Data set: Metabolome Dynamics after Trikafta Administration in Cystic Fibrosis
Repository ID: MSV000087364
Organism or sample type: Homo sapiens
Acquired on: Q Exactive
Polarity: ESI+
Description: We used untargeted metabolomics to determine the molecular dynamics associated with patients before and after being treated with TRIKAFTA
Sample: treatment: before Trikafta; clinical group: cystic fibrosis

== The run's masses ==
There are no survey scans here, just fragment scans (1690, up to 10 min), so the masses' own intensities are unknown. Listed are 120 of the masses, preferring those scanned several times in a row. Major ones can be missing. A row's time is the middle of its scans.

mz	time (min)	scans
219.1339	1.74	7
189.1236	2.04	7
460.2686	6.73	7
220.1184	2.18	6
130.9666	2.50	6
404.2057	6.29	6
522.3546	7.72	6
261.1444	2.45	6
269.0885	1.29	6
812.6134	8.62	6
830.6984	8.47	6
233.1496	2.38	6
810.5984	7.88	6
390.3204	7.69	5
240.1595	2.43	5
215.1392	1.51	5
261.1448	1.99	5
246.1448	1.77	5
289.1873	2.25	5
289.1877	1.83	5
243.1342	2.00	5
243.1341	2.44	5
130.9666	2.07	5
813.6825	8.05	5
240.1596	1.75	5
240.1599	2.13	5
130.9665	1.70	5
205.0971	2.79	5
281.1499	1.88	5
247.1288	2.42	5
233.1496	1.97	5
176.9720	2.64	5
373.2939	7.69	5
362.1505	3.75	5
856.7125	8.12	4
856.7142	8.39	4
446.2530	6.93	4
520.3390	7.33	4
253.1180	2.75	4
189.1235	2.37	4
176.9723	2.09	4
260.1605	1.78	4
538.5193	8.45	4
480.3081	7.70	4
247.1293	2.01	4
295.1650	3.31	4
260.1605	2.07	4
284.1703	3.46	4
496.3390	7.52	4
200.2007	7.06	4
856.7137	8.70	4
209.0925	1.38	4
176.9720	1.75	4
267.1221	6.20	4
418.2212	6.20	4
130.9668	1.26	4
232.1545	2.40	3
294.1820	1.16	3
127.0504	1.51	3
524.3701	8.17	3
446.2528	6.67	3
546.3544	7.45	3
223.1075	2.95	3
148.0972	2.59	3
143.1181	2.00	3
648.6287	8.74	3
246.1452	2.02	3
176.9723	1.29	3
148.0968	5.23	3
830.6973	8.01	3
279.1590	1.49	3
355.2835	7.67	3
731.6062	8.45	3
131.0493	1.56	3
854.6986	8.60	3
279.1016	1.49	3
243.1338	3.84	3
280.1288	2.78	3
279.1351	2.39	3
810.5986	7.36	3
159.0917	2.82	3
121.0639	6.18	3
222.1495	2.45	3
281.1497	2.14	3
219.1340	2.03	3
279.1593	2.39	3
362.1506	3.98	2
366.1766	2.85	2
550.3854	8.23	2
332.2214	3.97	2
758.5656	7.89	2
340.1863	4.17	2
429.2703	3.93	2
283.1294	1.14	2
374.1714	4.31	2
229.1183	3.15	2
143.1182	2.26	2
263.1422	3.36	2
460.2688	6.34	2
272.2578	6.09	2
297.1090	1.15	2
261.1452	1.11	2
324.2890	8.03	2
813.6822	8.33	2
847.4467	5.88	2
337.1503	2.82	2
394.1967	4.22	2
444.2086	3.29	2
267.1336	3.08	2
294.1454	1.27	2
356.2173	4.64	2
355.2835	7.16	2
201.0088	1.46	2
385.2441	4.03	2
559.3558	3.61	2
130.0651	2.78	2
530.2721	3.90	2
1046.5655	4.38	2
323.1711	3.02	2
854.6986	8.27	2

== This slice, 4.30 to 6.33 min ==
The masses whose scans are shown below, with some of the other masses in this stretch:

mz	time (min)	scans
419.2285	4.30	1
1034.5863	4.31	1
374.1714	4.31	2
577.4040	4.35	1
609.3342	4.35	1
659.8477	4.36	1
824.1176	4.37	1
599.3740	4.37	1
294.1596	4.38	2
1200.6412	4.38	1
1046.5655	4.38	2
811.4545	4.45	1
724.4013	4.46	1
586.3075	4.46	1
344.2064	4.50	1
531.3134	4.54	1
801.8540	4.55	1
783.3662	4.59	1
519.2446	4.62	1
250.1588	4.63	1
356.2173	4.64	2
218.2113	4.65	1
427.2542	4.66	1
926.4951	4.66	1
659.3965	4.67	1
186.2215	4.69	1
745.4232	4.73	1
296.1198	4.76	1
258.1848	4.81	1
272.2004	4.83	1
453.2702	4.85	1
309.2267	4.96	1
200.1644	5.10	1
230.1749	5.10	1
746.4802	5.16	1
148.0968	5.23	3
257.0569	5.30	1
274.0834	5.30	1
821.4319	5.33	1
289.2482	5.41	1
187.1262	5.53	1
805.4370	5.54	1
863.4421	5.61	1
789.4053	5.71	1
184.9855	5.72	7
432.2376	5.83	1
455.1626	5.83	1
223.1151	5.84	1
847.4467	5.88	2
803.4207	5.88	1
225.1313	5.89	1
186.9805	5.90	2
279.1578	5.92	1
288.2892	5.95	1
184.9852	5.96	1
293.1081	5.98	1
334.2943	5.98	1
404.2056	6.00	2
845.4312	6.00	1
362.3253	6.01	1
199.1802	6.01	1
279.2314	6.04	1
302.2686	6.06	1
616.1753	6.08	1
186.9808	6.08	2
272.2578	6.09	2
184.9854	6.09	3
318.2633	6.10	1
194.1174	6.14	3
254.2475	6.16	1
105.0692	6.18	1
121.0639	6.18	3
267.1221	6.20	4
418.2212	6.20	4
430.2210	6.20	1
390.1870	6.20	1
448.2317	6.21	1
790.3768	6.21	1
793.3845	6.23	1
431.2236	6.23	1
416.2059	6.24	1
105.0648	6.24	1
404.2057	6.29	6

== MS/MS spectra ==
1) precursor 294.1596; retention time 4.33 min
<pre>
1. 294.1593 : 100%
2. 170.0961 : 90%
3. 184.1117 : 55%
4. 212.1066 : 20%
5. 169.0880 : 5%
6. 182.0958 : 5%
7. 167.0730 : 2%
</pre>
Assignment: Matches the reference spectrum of ondansetron. Formula C18H19N3O, ion [M+H]+, structure Cc1nccn1CC1CCc2c(c3ccccc3n2C)C1=O.
Fragment ions:
- 170.0961 C12H12N+
- 182.0958 C13H12N+
- 184.1117 C13H14N+
- 212.1066 C14H14NO+ (piece *CC1CCc2c(c3ccccc3n2C)C1=O)
- 294.1593 C18H20N3O+ (precursor)

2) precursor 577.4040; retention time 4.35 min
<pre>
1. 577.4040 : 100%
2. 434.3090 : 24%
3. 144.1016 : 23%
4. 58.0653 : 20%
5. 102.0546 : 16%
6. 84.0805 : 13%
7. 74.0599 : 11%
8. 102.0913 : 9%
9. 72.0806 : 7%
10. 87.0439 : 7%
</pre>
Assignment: C29H57N2O9+; most likely C29H56N2O9 as [M+H]+. No structure assigned. Class: Organooxygen compounds.
Fragment ions:
- 58.0653 C3H8N+
- 72.0806 C4H10N+
- 74.0599 C3H8NO+
- 84.0805 C5H10N+
- 87.0439 C4H7O2+
- 102.0546 C4H8NO2+
- 102.0913 C5H12NO+
- 144.1016 C7H14NO2+
- 434.3090 C22H44NO7+
- 577.4040 C29H57N2O9+ (precursor)
Structure candidates for C29H56N2O9 [M+H]+, most likely first:
- CCC1OC(=O)C(C)C(O)C(C)C(OC2OC(C)CC(NC)C2O)C(C)(O)CC(C)CN(C)C(C)C(O)C1(C)O 0.16
- CCC1OC(=O)C(C)C(OC2CC(NC)C(O)C(C)O2)C(C)C(O)C(C)(O)CC(C)CN(C)C(C)C(O)C1(C)O 0.05
- something else 0.79

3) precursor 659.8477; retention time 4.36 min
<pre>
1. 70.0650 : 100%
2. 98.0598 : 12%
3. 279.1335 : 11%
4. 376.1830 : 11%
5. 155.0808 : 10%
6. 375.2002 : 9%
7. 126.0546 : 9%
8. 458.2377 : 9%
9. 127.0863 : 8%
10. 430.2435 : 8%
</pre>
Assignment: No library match. No formula scored well. Fragments with one fitting formula: 70.0650 C4H8N+. Often a marker: 70.0650 (proline immonium); isomers are possible.

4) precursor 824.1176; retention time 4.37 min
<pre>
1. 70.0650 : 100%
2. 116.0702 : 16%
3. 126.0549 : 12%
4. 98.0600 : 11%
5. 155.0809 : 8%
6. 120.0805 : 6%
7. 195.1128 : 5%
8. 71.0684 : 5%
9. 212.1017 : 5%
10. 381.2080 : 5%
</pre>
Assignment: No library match. No formula scored well. Fragments with one fitting formula: 126.0549 C6H8NO2+, 120.0805 C8H10N+, 116.0702 C5H10NO2+, 98.0600 C5H8NO+, 70.0650 C4H8N+. Often a marker: 70.0650 (proline immonium); isomers are possible.

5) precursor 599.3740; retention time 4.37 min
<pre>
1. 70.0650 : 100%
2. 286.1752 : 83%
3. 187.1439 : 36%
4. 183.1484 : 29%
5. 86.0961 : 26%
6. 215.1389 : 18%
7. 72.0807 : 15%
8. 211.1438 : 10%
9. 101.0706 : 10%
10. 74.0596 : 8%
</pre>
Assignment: C28H51N6O8+; most likely C28H50N6O8 as [M+H]+. No structure assigned.
Fragment ions:
- 70.0650 C4H8N+
- 72.0807 C4H10N+
- 74.0596 C3H8NO+
- 86.0961 C5H12N+
- 101.0706 C4H9N2O+
- 183.1484 C10H19N2O+
- 187.1439 C9H19N2O2+
- 211.1438 C11H19N2O2+
- 215.1389 C10H19N2O3+
- 286.1752 C13H24N3O4+

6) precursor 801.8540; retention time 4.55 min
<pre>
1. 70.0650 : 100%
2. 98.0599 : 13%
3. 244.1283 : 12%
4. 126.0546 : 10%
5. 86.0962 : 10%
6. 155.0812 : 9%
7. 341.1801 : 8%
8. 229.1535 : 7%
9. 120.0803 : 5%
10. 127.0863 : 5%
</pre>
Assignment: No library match. No formula scored well. Fragments with one fitting formula: 155.0812 C7H11N2O2+, 120.0803 C8H10N+, 86.0962 C5H12N+, 70.0650 C4H8N+. Often a marker: 70.0650 (proline immonium); isomers are possible.

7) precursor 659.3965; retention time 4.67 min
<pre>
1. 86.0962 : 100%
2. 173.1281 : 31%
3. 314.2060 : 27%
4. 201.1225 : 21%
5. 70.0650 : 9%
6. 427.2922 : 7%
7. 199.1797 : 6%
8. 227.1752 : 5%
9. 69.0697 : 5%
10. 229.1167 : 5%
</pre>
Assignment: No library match. No formula scored well. Fragments with one fitting formula: 86.0962 C5H12N+, 70.0650 C4H8N+, 69.0697 C5H9+. Often a marker: 86.0962 (leucine or isoleucine immonium); isomers are possible.

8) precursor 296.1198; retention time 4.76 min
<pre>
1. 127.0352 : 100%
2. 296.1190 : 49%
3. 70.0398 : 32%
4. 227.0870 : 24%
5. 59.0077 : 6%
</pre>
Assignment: Tentatively OCC1COC(Cn2cncn2)(c2ccc(F)cc2F)C1 (C14H15F2N3O2, [M+H]+).
Fragment ions:
- 127.0352 C7H5F2+
- 227.0870 C12H13F2O2+ (loss of C2H3N3)
- 296.1190 C14H16F2N3O2+ (precursor)
Structure candidates for C14H15F2N3O2 [M+H]+, most likely first:
- OCC1COC(Cn2cncn2)(c2ccc(F)cc2F)C1 0.69
- something else 0.31

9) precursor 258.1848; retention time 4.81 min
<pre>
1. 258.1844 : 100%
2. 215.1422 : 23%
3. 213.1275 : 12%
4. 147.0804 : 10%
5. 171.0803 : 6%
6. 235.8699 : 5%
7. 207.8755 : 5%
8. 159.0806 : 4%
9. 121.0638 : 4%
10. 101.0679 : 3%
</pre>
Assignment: Composition C17H24NO+; not identified further.
Fragment ions:
- 121.0638 C8H9O+
- 147.0804 C10H11O+
- 159.0806 C11H11O+ (loss of C6H13N)
- 171.0803 C12H11O+ (loss of C5H13N)
- 213.1275 C15H17O+ (loss of C2H7N)
- 215.1422 C15H19O+ (loss of C2H5N)
- 258.1844 C17H24NO+ (precursor)

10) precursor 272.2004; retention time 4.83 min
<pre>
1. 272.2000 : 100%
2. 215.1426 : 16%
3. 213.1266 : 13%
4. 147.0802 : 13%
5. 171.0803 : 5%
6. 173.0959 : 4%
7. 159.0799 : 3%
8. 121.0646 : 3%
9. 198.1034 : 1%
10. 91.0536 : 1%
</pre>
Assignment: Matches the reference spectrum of Dextromethorphan. Formula C18H25NO, ion [M+H]+, structure COc1ccc2c(c1)C13CCCCC1C(C2)N(C)CC3.
Fragment ions:
- 121.0646 C8H9O+ methoxybenzyl
- 147.0802 C10H11O+
- 159.0799 C11H11O+
- 171.0803 C12H11O+
- 173.0959 C12H13O+ (loss of C6H13N)
- 213.1266 C15H17O+ (loss of C3H9N)
- 215.1426 C15H19O+ (loss of C3H7N)
- 272.2000 C18H26NO+ (precursor)

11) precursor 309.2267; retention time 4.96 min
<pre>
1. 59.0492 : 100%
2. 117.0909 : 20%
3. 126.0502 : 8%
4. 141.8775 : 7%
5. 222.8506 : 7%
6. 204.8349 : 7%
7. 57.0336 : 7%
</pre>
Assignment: C15H33O6+; most likely C15H32O6 as [M+H]+. No structure assigned.
Fragment ions:
- 57.0336 C3H5O+
- 59.0492 C3H7O+
- 117.0909 C6H13O2+
Structure candidates for C15H32O6 [M+H]+, most likely first:
- PPG (5), CC(O)COC(C)COC(C)COC(C)COC(C)CO 0.28
- CC(O)COCC(C)OC(C)COCC(C)OC(C)CO 0.08
- CC(O)COC(C)COCC(C)OCC(C)OCC(C)O 0.04
- OCCCOCCCOCCCOCCCOCCCO 0.03
- something else 0.57

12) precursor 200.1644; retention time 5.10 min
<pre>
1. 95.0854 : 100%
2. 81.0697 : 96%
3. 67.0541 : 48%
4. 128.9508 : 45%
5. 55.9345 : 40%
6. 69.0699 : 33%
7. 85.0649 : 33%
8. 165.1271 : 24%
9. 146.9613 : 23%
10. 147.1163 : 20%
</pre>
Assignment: Composition C11H22NO2+; not identified further.
Fragment ions:
- 67.0541 C5H7+
- 69.0699 C5H9+
- 81.0697 C6H9+
- 85.0649 C5H9O+
- 95.0854 C7H11+
- 147.1163 C11H15+ (loss of 2 H2O + NH3)
- 165.1271 C11H17O+ (loss of H2O + NH3)

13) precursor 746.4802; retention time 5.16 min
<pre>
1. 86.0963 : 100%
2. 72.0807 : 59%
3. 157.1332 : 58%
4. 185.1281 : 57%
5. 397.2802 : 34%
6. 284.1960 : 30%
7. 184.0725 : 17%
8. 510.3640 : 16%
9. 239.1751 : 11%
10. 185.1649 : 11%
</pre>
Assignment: C38H64N7O8+; most likely C38H63N7O8 as [M+H]+. No structure assigned.
Fragment ions:
- 72.0807 C4H10N+
- 86.0963 C5H12N+
- 157.1332 C8H17N2O+
- 185.1281 C9H17N2O2+
- 185.1649 C10H21N2O+
- 239.1751 C13H23N2O2+
- 284.1960 C14H26N3O3+
- 510.3640 C26H48N5O5+

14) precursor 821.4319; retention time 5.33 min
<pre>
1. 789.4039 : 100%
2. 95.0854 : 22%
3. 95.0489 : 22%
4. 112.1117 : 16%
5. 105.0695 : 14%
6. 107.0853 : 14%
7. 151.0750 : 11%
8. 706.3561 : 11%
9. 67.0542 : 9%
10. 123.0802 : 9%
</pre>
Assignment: C44H61N4O11+; most likely C44H60N4O11 as [M+H]+. No structure assigned.
Fragment ions:
- 67.0542 C5H7+
- 95.0489 C6H7O+
- 95.0854 C7H11+
- 105.0695 C8H9+
- 107.0853 C8H11+
- 112.1117 C7H14N+
- 123.0802 C8H11O+
- 151.0750 C9H11O2+
- 706.3561 C40H52NO10+
- 789.4039 C43H57N4O10+ (loss of CH4O)
Structure candidates for C44H60N4O11 [M+H]+, most likely first:
- CCCN(CCC)c1nc2c([nH]1)c1c(O)c3c(O)c(C)c4c(c32)C(=O)C(C)(OC=CC(OC)C(C)C(OC(C)=O)C(C)C(O)C(C)C(O)C(C)C=CC=C(C)C(=O)N1)O4 0.21
- COC1C=COC2(C)Oc3c(C)c(O)c4c(O)c(c(C=NN5CCN(C)CC5)c(C)c4c3C2=O)NC(=O)C(C)=CC=CC(C)C(O)C(C)C(O)C(C)C(OC(C)=O)C1C 0.21
- COC1C=COC2(C)Oc3c(C)c(O)c4c(O)c(c5[nH]c(N(C(C)C)C(C)C)nc5c4c3C2=O)NC(=O)C(C)=CC=CC(C)C(O)C(C)C(O)C(C)C(OC(C)=O)C1C 0.17
- something else 0.41

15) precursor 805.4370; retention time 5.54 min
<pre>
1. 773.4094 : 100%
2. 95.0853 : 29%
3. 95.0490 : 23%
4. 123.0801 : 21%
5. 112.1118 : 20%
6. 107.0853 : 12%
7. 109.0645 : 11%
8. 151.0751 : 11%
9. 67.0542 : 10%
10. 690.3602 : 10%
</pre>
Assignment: Likely COC1C=COC2(C)Oc3c(C)c(O)c4c(O)c(c5c(c4c3C2=O)=NC2(CCN(CC(C)C)CC2)N=5)NC(=O)C(C)=CC=CC(C)C(O)C(C)C(O)C(C)C(O)C1C (C44H60N4O10, [M+H]+).
Fragment ions:
- 67.0542 C5H7+
- 95.0490 C6H7O+
- 95.0853 C7H11+
- 107.0853 C8H11+
- 109.0645 C7H9O+
- 112.1118 C7H14N+
- 123.0801 C8H11O+
- 151.0751 C9H11O2+
- 690.3602 C40H52NO9+
- 773.4094 C43H57N4O9+ (loss of CH4O)
Structure candidates for C44H60N4O10 [M+H]+, most likely first:
- COC1C=COC2(C)Oc3c(C)c(O)c4c(O)c(c5c(c4c3C2=O)=NC2(CCN(CC(C)C)CC2)N=5)NC(=O)C(C)=CC=CC(C)C(O)C(C)C(O)C(C)C(O)C1C 0.70
- CCC(C)N1CCC2(CC1)N=c1c(c3c4c5c(C)c(O)c3c(O)c1=NC(=O)C(C)=CC=CC(C)C(O)C(C)C(O)C(C)C(O)C(C)C(OC)C=COC(C)(O5)C4=O)N2 0.08
- something else 0.22

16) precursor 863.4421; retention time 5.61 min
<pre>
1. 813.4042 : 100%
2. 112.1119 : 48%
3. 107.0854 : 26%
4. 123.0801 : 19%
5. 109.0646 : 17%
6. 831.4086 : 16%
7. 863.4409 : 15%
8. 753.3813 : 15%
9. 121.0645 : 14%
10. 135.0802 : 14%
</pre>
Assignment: C46H63N4O12+; most likely C46H62N4O12 as [M+H]+. No structure assigned.
Fragment ions:
- 107.0854 C8H11+
- 109.0646 C7H9O+
- 112.1119 C7H14N+
- 121.0645 C8H9O+
- 123.0801 C8H11O+
- 135.0802 C9H11O+
- 813.4042 C45H57N4O10+
- 863.4409 C46H63N4O12+ (precursor)
Structure candidates for C46H62N4O12 [M+H]+, most likely first:
- COC1C=COC2(C)Oc3c(C)c(O)c4c(O)c(c5c(c4c3C2=O)=NC2(CC[N+]([O-])(CC(C)C)CC2)N=5)NC(=O)C(C)=CC=CC(C)C(O)C(C)C(O)C(C)C(OC(C)=O)C1C 0.08
- COC1C=COC2(C)Oc3c(C)c(O)c4c(O)c(c5c(c4c3C2=O)NC2(CC[N+]([O-])(CC(C)C)CC2)N=5)=NC(=O)C(C)=CC=CC(C)C(O)C(C)C(O)C(C)C(OC(C)=O)C1C 0.07
- COC1C=COC2(C)Oc3c(CO)c(O)c4c(O)c(c5c(c4c3C2=O)=NC2(CCN(CC(C)C)CC2)N=5)NC(=O)C(C)=CC=CC(C)C(O)C(C)C(O)C(C)C(OC(C)=O)C1C 0.05
- something else 0.80

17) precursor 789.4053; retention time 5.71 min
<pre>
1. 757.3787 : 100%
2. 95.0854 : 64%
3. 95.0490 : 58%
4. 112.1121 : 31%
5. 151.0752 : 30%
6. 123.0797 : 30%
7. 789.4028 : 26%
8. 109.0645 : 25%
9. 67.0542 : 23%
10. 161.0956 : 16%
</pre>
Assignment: Tentatively COC1C=COC2(C)Oc3c(C)c(O)c4c(O)c(c5c(c4c3C2=N)=NC2(CCCCC2)N=5)NC(=O)C(C)=CC=CC(C)C(O)C(C)C(O)C(C)C(OC(C)=O)C1C (C43H56N4O10, [M+H]+).
Fragment ions:
- 67.0542 C5H7+
- 95.0490 C6H7O+
- 95.0854 C7H11+
- 109.0645 C7H9O+
- 112.1121 C7H14N+
- 123.0797 C8H11O+
- 151.0752 C9H11O2+
- 161.0956 C11H13O+
- 757.3787 C42H53N4O9+ (loss of CH4O)
- 789.4028 C43H57N4O10+ (precursor)
Structure candidates for C43H56N4O10 [M+H]+, most likely first:
- COC1C=COC2(C)Oc3c(C)c(O)c4c(O)c(c5c(c4c3C2=N)=NC2(CCCCC2)N=5)NC(=O)C(C)=CC=CC(C)C(O)C(C)C(O)C(C)C(OC(C)=O)C1C 0.57
- something else 0.43

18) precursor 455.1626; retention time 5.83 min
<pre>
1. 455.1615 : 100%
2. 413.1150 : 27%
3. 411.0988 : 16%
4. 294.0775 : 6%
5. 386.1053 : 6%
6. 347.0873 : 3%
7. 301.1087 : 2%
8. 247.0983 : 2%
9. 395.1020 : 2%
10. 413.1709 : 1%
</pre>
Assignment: C27H24ClN4O+; most likely C27H23ClN4O as [M+H]+. No structure assigned.
Fragment ions:
- 294.0775 C17H13ClN3+
- 386.1053 C23H17ClN3O+ (loss of C4H7N)
- 411.0988 C24H16ClN4O+ (loss of C3H8)
- 413.1150 C24H18ClN4O+ (loss of C3H6)
- 455.1615 C27H24ClN4O+ (precursor)
Structure candidates for C27H23ClN4O [M+H]+, most likely first:
- CC(C)N=c1cc2n(-c3ccc(Cl)cc3)c3ccccc3nc-2cc1Nc1ccc(O)cc1 0.29
- CC(C)N=c1cc2n(-c3ccc(Cl)cc3)c3cccc(O)c3nc-2cc1Nc1ccccc1 (in silico) 0.04
- CC(C)N=c1cc2n(-c3ccc(Cl)c(O)c3)c3ccccc3nc-2cc1Nc1ccccc1 (in silico) 0.04
- something else 0.63

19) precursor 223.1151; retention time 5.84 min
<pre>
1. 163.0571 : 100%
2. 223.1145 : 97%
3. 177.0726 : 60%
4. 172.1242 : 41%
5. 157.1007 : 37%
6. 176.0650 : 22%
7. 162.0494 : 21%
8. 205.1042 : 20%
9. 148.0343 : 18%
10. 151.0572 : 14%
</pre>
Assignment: C13H19OS+; most likely C13H18OS as [M+H]+. No structure assigned. Class: Thiophenols.
Fragment ions:
- 148.0343 C9H8S+•
- 151.0572 C9H11S+ (loss of C4H8O)
- 157.1007 C12H13+
- 162.0494 C10H10S+•
- 163.0571 C10H11S+ (loss of C3H8O)
- 172.1242 C13H16+•
- 176.0650 C11H12S+•
- 177.0726 C11H13S+ (loss of C2H6O)
- 205.1042 C13H17S+ (loss of H2O)
- 223.1145 C13H19OS+ (precursor)

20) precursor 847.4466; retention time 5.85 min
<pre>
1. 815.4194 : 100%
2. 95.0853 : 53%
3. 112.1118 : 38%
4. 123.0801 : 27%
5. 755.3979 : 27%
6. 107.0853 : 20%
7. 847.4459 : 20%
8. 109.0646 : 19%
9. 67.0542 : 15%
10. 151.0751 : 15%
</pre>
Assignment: Putatively Rifabutin (Mycobutin) (C46H62N4O11, [M+H]+): COC1C=COC2(C)Oc3c(C)c(O)c4c(O)c(c5c(c4c3C2=O)=NC2(CCN(CC(C)C)CC2)N=5)NC(=O)C(C)=CC=CC(C)C(O)C(C)C(O)C(C)C(OC(C)=O)C1C.
Fragment ions:
- 67.0542 C5H7+
- 95.0853 C7H11+
- 107.0853 C8H11+
- 109.0646 C7H9O+
- 112.1118 C7H14N+
- 123.0801 C8H11O+
- 151.0751 C9H11O2+
- 755.3979 C43H55N4O8+ (loss of C3H8O3)
- 815.4194 C45H59N4O10+ (loss of CH4O)
- 847.4459 C46H63N4O11+ (precursor)

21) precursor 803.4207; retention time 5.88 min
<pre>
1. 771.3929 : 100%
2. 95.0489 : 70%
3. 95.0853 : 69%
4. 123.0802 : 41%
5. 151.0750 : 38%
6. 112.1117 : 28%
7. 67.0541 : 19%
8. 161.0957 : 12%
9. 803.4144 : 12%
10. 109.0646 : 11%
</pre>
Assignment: [M+H]+ of C44H58N4O10; a weak lead is COC1C=COC2(C)Oc3c(C)c(O)c4c(O)c(c5c(c4c3C2=O)=NC2(CCN(CC(C)C)CC2)N=5)NC(=O)C(C)=CC=CC(C)C(O)C(C)C(O)C(C)C(=O)C1C or something close to it.
Fragment ions:
- 67.0541 C5H7+
- 95.0489 C6H7O+
- 95.0853 C7H11+
- 109.0646 C7H9O+
- 112.1117 C7H14N+
- 123.0802 C8H11O+
- 151.0750 C9H11O2+
- 161.0957 C11H13O+
- 771.3929 C43H55N4O9+ (loss of CH4O)
- 803.4144 C44H59N4O10+ (precursor)
Structure candidates, most likely first:
- COC1C=COC2(C)Oc3c(C)c(O)c4c(O)c(c5c(c4c3C2=O)=NC2(CCN(CC(C)C)CC2)N=5)NC(=O)C(C)=CC=CC(C)C(O)C(C)C(O)C(C)C(=O)C1C as [M+H]+ 0.39
- COC1C=COC2(C)Oc3c(C)c(O)c4c(O)c(c5c(c4c3C2=O)NC2(CCN(CC(C)C)CC2)N=5)=NC(=O)C(C)=CCCC(C)C23OC(O2)(C(C)C(O)C1C)C3C as [M+H]+ 0.13
- COC1C=COC2(C)Oc3c(C)c(O)c4c(O)c(c5c(c4c3C2=O)=NC2(CCN(CC(C)C)CC2)N=5)NC(=O)C(C)=CC=CC(C)C(O)C(CO)C(O)C(C)C(O)C1C as [M+H-H2O]+ 0.09
- COC1C=COC2(C)Oc3c(C)c(O)c4c(O)c(c5c(c4c3C2=O)NC2(CCN(CC(C)C)CC2)N=5)=NC(=O)C(C)=CC=CC(C)C(O)C(C)C(O)C(C)C(=O)C1C as [M+H]+ (in silico) 0.04
- something else 0.35

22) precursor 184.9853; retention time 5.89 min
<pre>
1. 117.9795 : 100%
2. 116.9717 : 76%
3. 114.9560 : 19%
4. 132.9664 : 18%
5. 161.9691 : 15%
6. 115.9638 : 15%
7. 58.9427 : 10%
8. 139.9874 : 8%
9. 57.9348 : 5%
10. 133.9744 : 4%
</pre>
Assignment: Likely inorganic or metal-containing ion.

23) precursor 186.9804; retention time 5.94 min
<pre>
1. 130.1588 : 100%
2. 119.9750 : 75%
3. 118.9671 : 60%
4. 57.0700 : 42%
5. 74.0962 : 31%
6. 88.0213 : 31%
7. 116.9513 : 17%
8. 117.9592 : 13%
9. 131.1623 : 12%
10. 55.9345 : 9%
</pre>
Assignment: Likely inorganic or metal-containing ion. A better scan would help confirm this.

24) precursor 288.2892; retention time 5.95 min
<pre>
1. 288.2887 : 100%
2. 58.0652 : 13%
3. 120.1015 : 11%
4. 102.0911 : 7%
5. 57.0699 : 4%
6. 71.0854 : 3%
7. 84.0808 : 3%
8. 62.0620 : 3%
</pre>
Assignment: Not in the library, but it fragments like Lauryldiethanolamine (CCCCCCCCCCCCN(CCO)CCO) offset by +14.0157 = +CH2. Ion C17H38NO2+, neutral C17H37NO2. The scaffold is a hypothesis.
Fragment ions:
- 57.0699 C4H9+
- 58.0652 C3H8N+
- 71.0854 C5H11+
- 84.0808 C5H10N+
- 102.0911 C5H12NO+
- 120.1015 C5H14NO2+
- 288.2887 C17H38NO2+ (precursor)

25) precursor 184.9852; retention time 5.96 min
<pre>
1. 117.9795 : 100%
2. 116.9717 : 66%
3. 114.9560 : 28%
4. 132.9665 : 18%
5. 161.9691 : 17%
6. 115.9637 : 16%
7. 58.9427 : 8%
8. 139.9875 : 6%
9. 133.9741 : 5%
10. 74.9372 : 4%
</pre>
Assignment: Likely inorganic or metal-containing ion.

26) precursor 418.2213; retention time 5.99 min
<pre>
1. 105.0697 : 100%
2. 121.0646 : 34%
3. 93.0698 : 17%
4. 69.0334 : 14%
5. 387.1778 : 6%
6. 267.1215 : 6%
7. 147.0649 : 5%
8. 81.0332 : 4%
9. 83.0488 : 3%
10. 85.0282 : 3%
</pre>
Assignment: Ion formula probably C23H32NO6+. A better scan would help confirm this.
Fragment ions:
- 69.0334 C4H5O+
- 81.0332 C5H5O+
- 93.0698 C7H9+
- 105.0697 C8H9+
- 121.0646 C8H9O+
- 147.0649 C6H11O4+
- 267.1215 C14H19O5+
- 387.1778 C22H27O6+ (loss of CH5N)

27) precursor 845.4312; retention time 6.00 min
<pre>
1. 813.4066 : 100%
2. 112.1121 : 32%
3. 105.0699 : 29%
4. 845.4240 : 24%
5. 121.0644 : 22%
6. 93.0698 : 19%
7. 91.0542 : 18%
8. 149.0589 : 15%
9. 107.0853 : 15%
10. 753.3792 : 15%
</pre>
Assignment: C46H61N4O11+; most likely C46H60N4O11 as [M+H]+. No structure assigned.
Fragment ions:
- 91.0542 C7H7+
- 93.0698 C7H9+
- 105.0699 C8H9+
- 107.0853 C8H11+
- 112.1121 C7H14N+
- 121.0644 C8H9O+
- 149.0589 C9H9O2+
- 753.3792 C40H55N3O11+•
- 813.4066 C45H57N4O10+ (loss of CH4O)
- 845.4240 C46H61N4O11+ (precursor)
Structure candidates for C46H60N4O11 [M+H]+, most likely first:
- C=C1C=CC=C(C)C(=O)Nc2c(O)c3c(O)c(C)c4c(c3c3c2=NC2(CCN(CC(C)C)CC2)N=3)C(=O)C(C)(OC=CC(OC)C(C)C(OC(C)=O)C(C)C(O)C(C)C1O)O4 0.43
- something else 0.57

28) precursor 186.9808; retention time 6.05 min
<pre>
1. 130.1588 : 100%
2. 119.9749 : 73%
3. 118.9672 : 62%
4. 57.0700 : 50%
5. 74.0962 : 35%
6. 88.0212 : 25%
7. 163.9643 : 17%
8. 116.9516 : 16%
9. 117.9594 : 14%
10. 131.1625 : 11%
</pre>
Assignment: Likely inorganic or metal-containing ion. A better scan would help confirm this.

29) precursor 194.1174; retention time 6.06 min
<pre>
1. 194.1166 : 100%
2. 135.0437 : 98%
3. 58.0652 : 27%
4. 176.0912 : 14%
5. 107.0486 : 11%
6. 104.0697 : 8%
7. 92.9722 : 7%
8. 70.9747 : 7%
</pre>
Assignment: Tentatively (4-carboxyphenyl)methyl-trimethylazanium, C[N+](C)(C)Cc1ccc(C(=O)O)cc1 (C11H16NO2, [M]+).
Fragment ions:
- 58.0652 C3H8N+
- 104.0697 C4H10NO2+ (loss of C7H6)
- 107.0486 C7H7O+ (loss of C4H9NO)
- 135.0437 C8H7O2+ (loss of C3H9N)
- 194.1166 C11H16NO2+ (precursor)
Structure candidates for C11H16NO2 [M]+, most likely first:
- (4-carboxyphenyl)methyl-trimethylazanium, C[N+](C)(C)Cc1ccc(C(=O)O)cc1 0.56
- (3-carboxyphenyl)methyl-trimethylazanium, C[N+](C)(C)Cc1cccc(C(=O)O)c1 0.06
- something else 0.38

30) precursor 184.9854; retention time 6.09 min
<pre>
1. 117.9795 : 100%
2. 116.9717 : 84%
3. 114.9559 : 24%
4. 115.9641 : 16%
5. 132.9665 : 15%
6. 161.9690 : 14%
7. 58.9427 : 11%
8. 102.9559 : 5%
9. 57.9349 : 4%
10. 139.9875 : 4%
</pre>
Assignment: Likely inorganic or metal-containing ion.

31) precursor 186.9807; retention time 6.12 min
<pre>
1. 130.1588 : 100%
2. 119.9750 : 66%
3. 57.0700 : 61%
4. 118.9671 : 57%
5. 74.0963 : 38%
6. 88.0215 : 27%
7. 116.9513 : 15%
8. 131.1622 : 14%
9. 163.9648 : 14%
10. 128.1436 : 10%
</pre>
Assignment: Likely inorganic or metal-containing ion. A better scan would help confirm this.

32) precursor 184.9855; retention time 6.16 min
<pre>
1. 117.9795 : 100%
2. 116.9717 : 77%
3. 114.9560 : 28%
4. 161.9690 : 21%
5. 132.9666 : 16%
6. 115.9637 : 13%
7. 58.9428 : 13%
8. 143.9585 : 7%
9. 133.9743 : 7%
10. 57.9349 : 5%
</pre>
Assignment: Likely inorganic or metal-containing ion.

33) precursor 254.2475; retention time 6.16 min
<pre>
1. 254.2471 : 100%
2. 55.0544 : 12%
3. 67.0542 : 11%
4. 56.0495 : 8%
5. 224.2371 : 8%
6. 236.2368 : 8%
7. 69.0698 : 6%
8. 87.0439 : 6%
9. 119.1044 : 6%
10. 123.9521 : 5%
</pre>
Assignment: Composition C16H32NO+; not identified further.
Fragment ions:
- 55.0544 C4H7+
- 56.0495 C3H6N+
- 67.0542 C5H7+
- 69.0698 C5H9+
- 224.2371 C15H30N+ (loss of CH2O)
- 236.2368 C16H30N+ (loss of H2O)
- 254.2471 C16H32NO+ (precursor)

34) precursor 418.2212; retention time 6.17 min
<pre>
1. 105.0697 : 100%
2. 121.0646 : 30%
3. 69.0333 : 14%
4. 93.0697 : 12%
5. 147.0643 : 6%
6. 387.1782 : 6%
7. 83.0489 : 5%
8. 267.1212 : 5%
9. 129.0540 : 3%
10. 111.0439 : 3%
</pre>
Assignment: Ion formula probably C23H32NO6+. A better scan would help confirm this.
Fragment ions:
- 69.0333 C4H5O+
- 83.0489 C5H7O+
- 93.0697 C7H9+
- 105.0697 C8H9+
- 121.0646 C8H9O+
- 147.0643 C6H11O4+
- 267.1212 C14H19O5+
- 387.1782 C22H27O6+ (loss of CH5N)

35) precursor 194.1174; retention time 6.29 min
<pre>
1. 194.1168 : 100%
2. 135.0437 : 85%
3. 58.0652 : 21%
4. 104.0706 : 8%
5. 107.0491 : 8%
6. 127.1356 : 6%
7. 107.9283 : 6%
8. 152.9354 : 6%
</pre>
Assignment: Tentatively (4-carboxyphenyl)methyl-trimethylazanium, C[N+](C)(C)Cc1ccc(C(=O)O)cc1 (C11H16NO2, [M]+).
Fragment ions:
- 58.0652 C3H8N+
- 104.0706 C4H10NO2+ (loss of C7H6)
- 107.0491 C7H7O+ (loss of C4H9NO)
- 135.0437 C8H7O2+ (loss of C3H9N)
- 194.1168 C11H16NO2+ (precursor)
Structure candidates for C11H16NO2 [M]+, most likely first:
- (4-carboxyphenyl)methyl-trimethylazanium, C[N+](C)(C)Cc1ccc(C(=O)O)cc1 0.57
- (3-carboxyphenyl)methyl-trimethylazanium, C[N+](C)(C)Cc1cccc(C(=O)O)c1 0.06
- something else 0.37

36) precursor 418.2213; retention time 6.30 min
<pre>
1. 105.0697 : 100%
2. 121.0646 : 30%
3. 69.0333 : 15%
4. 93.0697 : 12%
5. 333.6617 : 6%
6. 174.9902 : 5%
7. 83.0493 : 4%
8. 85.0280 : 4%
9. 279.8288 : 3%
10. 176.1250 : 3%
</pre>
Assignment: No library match. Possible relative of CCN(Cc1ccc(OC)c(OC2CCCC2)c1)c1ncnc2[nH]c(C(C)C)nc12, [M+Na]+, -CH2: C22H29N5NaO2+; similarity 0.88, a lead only. Candidate ion formulas, none certain: C23H32NO6+, score 0.70. Under C23H32NO6+: assigned product ions: 121.0646 C8H9O+, 105.0697 C8H9+, 93.0697 C7H9+, 85.0280 C4H5O2+, 83.0493 C5H7O+, 69.0333 C4H5O+.

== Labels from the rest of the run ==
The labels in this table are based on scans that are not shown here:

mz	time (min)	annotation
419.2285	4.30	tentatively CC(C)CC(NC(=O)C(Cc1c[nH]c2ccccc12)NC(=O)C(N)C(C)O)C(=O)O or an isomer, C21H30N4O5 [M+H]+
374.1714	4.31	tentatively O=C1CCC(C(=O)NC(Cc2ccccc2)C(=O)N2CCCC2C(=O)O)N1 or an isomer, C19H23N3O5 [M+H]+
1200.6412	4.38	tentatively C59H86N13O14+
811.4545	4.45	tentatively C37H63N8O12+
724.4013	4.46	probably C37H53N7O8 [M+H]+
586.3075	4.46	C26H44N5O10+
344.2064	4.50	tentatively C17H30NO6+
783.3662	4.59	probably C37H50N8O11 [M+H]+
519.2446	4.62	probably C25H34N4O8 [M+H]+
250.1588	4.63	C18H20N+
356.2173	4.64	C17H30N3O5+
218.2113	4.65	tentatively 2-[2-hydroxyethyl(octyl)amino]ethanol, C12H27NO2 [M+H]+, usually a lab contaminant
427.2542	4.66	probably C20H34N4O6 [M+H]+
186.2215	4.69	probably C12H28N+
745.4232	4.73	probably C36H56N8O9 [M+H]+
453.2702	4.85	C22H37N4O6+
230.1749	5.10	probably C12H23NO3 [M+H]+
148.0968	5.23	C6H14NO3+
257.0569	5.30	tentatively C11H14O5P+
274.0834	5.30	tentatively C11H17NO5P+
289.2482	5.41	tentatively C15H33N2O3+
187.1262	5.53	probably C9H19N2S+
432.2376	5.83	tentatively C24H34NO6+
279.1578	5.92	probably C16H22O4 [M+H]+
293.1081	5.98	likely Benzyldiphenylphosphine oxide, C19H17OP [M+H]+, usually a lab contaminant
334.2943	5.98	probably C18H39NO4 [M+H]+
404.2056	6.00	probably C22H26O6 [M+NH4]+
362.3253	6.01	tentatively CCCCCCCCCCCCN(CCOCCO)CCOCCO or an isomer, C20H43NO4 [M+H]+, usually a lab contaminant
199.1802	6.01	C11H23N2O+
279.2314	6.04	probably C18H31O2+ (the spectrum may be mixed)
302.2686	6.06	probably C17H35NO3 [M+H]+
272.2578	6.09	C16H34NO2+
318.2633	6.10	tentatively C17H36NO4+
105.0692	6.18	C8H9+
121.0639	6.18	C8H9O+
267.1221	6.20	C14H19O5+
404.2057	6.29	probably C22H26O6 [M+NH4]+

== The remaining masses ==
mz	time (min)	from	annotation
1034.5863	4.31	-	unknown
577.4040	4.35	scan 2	probably C29H56N2O9 [M+H]+
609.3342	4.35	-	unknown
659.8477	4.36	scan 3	unknown
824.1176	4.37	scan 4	unknown
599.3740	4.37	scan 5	probably C28H50N6O8 [M+H]+
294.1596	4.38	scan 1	putatively ondansetron, C18H19N3O [M+H]+
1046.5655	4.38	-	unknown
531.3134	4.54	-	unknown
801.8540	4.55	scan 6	unknown
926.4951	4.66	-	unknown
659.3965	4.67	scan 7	unknown
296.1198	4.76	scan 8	tentatively OCC1COC(Cn2cncn2)(c2ccc(F)cc2F)C1, C14H15F2N3O2 [M+H]+
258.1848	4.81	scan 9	C17H24NO+
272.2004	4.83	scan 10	putatively Dextromethorphan, C18H25NO [M+H]+
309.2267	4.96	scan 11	probably C15H32O6 [M+H]+
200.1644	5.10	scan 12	C11H22NO2+
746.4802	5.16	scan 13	probably C38H63N7O8 [M+H]+
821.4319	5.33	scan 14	probably C44H60N4O11 [M+H]+
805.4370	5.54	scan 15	likely COC1C=COC2(C)Oc3c(C)c(O)c4c(O)c(c5c(c4c3C2=O)=NC2(CCN(CC(C)C)CC2)N=5)NC(=O)C(C)=CC=CC(C)C(O)C(C)C(O)C(C)C(O)C1C, C44H60N4O10 [M+H]+
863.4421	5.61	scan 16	probably C46H62N4O12 [M+H]+
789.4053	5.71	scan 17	tentatively COC1C=COC2(C)Oc3c(C)c(O)c4c(O)c(c5c(c4c3C2=N)=NC2(CCCCC2)N=5)NC(=O)C(C)=CC=CC(C)C(O)C(C)C(O)C(C)C(OC(C)=O)C1C, C43H56N4O10 [M+H]+
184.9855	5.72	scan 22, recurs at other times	probably an inorganic or metal-containing ion (perhaps background, or a peak's tail)
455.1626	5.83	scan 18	probably C27H23ClN4O [M+H]+
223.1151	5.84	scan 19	probably C13H18OS [M+H]+
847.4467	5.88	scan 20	putatively Rifabutin (Mycobutin), C46H62N4O11 [M+H]+
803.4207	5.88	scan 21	tentatively COC1C=COC2(C)Oc3c(C)c(O)c4c(O)c(c5c(c4c3C2=O)=NC2(CCN(CC(C)C)CC2)N=5)NC(=O)C(C)=CC=CC(C)C(O)C(C)C(O)C(C)C(=O)C1C or an isomer, C44H58N4O10 [M+H]+
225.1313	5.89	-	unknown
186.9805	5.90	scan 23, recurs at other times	probably an inorganic or metal-containing ion (perhaps background, or a peak's tail)
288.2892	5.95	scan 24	C17H38NO2+
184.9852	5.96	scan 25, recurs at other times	probably an inorganic or metal-containing ion (perhaps background, or a peak's tail)
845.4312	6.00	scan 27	probably C46H60N4O11 [M+H]+
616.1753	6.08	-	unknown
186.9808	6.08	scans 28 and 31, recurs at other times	probably an inorganic or metal-containing ion (perhaps background, or a peak's tail)
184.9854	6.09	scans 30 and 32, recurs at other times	probably an inorganic or metal-containing ion (perhaps background, or a peak's tail)
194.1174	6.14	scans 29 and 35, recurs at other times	tentatively (4-carboxyphenyl)methyl-trimethylazanium, C11H16NO2 [M]+, usually a lab contaminant (perhaps background, or a peak's tail)
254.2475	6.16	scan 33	C16H32NO+
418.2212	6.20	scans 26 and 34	tentatively C23H32NO6+
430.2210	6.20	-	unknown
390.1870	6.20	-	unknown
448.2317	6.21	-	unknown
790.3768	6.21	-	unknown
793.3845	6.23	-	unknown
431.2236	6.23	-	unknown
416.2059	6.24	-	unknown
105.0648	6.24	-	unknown